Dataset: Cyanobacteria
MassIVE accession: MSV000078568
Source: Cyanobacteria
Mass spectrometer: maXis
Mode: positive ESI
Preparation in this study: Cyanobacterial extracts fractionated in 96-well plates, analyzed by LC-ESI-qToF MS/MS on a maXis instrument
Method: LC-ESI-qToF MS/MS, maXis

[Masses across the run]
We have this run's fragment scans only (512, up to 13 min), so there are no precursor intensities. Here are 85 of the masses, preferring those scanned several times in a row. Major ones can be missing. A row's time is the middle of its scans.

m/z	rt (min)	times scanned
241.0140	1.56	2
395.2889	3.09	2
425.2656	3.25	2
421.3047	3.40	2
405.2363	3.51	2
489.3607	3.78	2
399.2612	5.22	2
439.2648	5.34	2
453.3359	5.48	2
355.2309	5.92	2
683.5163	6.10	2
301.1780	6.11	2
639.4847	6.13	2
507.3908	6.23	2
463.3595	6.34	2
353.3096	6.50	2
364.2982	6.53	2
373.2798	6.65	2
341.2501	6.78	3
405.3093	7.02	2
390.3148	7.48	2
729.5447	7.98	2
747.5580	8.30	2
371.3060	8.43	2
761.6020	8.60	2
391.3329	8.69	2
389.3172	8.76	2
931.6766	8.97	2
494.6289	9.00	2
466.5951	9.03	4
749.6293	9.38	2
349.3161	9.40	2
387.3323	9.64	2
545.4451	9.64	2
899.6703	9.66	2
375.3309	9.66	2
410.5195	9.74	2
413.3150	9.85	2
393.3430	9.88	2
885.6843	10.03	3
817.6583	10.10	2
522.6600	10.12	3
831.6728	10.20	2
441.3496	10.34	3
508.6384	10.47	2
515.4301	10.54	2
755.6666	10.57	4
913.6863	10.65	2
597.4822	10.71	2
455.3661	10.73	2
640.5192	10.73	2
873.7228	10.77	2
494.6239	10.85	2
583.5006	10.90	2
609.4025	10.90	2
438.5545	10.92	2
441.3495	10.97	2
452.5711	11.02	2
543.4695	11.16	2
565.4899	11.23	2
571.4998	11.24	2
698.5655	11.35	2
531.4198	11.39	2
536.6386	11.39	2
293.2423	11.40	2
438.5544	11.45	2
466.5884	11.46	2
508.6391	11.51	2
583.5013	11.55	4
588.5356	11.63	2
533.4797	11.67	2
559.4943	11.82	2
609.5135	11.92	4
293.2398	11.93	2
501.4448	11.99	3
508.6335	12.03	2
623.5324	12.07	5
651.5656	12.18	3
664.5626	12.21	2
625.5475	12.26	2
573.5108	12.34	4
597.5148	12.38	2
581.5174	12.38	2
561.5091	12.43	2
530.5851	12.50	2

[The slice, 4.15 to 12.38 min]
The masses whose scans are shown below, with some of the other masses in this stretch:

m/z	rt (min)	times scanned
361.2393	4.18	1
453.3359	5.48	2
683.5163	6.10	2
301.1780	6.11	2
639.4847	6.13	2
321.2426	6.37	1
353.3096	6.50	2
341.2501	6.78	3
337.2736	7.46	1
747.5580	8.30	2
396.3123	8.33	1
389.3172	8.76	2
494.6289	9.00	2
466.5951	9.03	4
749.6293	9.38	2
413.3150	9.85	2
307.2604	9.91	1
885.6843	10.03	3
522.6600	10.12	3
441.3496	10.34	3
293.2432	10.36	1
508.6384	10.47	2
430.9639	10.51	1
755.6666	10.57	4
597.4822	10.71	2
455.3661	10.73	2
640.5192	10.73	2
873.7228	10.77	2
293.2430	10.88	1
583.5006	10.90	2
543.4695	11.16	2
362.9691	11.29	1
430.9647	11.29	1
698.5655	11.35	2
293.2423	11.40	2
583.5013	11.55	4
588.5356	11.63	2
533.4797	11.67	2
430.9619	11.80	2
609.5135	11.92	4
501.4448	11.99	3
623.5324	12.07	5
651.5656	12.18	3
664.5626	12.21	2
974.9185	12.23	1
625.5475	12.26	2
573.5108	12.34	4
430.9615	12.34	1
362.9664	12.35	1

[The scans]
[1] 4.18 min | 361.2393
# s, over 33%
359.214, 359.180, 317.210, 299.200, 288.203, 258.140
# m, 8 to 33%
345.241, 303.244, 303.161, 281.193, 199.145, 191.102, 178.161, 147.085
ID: Best ion formula, uncertain: C22H33O4+. A better scan would help confirm this.

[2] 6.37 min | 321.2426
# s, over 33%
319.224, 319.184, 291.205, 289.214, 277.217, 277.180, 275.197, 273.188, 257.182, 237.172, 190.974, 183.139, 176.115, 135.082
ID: Best ion formula, uncertain: C20H33O3+. A better scan would help confirm this.

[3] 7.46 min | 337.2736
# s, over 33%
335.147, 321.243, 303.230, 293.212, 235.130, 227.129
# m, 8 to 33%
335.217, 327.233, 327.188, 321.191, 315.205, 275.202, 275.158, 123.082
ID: Best ion formula, uncertain: C21H37O3+. Some main peaks are unassigned, so the spectrum may be mixed.

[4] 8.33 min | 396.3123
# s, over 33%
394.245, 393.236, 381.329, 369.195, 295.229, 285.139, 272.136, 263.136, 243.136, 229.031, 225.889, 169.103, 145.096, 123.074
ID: Best ion formula, uncertain: C23H42NO4+.

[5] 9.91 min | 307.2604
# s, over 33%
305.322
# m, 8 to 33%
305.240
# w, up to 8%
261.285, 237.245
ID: Best ion formula, uncertain: C18H36NaO2+. This ion alone may not settle the call.

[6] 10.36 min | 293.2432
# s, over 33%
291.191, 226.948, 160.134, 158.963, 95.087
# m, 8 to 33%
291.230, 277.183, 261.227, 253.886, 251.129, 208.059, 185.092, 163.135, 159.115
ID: [M+H]+ of C14H32N2O4; a weak lead is Edetol, CC(O)CN(CCN(CC(C)O)CC(C)O)CC(C)O or something close to it.

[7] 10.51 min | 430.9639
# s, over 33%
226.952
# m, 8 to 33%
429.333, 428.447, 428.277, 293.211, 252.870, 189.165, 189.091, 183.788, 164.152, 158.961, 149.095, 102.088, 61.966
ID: Likely inorganic or metal-containing ion. A better scan would help confirm this. Estimated probability 0.71.

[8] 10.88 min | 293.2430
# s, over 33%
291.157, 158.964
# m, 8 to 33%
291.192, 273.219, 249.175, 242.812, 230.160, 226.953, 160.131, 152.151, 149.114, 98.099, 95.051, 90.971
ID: Composition C14H33N2O4+; not identified further. A better scan would help confirm this.

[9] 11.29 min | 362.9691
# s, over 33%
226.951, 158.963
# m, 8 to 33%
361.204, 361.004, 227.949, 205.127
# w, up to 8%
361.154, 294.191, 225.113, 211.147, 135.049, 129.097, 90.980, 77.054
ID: Likely inorganic or metal-containing ion. Estimated probability 0.80.

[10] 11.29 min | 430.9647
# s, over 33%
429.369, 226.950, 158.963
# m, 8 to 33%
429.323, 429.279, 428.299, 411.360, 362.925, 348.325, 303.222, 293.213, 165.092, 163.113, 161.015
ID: Likely inorganic or metal-containing ion. A better scan would help confirm this. Estimated probability 0.72.

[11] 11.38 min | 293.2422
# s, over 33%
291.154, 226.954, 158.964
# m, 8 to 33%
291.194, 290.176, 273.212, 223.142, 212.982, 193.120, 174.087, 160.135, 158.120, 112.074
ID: Best ion formula, uncertain: C14H33N2O4+. A better scan would help confirm this.

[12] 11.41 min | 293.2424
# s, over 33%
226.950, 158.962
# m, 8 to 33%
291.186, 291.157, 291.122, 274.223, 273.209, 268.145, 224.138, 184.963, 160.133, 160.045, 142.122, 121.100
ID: Best ion formula, uncertain: C14H33N2O4+.

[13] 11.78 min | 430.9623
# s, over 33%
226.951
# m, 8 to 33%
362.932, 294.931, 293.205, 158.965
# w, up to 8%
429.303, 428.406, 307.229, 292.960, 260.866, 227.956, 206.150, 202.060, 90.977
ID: Likely inorganic or metal-containing ion. A better scan would help confirm this. Estimated probability 0.78.

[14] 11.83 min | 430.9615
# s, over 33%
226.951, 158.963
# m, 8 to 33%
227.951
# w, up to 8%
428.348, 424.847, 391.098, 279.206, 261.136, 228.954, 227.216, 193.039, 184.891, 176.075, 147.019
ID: Likely inorganic or metal-containing ion. Estimated probability 0.80.

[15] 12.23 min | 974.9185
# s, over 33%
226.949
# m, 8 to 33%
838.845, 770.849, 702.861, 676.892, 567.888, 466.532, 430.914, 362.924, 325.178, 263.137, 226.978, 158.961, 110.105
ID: Best ion formula, uncertain: C62H120NO6+. A better scan would help confirm this. Some main peaks are unassigned, so the spectrum may be mixed.

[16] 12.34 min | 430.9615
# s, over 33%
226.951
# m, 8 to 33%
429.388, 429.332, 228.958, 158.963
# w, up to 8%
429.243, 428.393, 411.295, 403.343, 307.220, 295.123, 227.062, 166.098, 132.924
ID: Likely inorganic or metal-containing ion. A better scan would help confirm this. Estimated probability 0.59.

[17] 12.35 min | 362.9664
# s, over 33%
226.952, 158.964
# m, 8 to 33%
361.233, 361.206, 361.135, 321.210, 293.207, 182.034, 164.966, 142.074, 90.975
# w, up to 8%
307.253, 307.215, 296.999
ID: Likely inorganic or metal-containing ion. Estimated probability 0.80.

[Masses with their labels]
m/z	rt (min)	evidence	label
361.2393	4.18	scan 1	tentatively C22H33O4+
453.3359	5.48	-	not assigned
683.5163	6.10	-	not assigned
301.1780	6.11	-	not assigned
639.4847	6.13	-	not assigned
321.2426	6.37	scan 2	tentatively C20H33O3+
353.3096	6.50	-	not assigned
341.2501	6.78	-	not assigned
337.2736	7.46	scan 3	tentatively C21H37O3+ (the spectrum may be mixed)
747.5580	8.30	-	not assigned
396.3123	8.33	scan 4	tentatively C23H42NO4+
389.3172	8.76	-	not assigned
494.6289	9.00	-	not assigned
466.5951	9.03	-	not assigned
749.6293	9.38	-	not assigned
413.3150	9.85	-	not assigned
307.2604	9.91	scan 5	tentatively C18H36NaO2+
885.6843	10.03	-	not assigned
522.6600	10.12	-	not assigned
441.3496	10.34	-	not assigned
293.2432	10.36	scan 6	tentatively Edetol or an isomer, C14H32N2O4 [M+H]+, usually a lab contaminant
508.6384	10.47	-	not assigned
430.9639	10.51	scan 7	probably an inorganic or metal-containing ion
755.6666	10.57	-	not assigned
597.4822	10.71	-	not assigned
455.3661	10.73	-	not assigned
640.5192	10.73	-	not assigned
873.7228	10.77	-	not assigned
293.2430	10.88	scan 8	probably C14H33N2O4+
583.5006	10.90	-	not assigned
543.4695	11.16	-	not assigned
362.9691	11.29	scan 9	probably an inorganic or metal-containing ion
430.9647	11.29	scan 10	probably an inorganic or metal-containing ion
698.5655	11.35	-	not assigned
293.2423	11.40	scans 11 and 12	tentatively C14H33N2O4+
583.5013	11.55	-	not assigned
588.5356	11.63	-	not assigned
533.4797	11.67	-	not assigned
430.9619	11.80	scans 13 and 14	probably an inorganic or metal-containing ion
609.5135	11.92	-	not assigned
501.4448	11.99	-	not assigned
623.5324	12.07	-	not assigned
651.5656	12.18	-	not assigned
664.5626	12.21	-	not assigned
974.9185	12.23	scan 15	tentatively C62H120NO6+ (the spectrum may be mixed)
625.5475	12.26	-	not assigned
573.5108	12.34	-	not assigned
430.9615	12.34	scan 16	probably an inorganic or metal-containing ion
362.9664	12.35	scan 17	probably an inorganic or metal-containing ion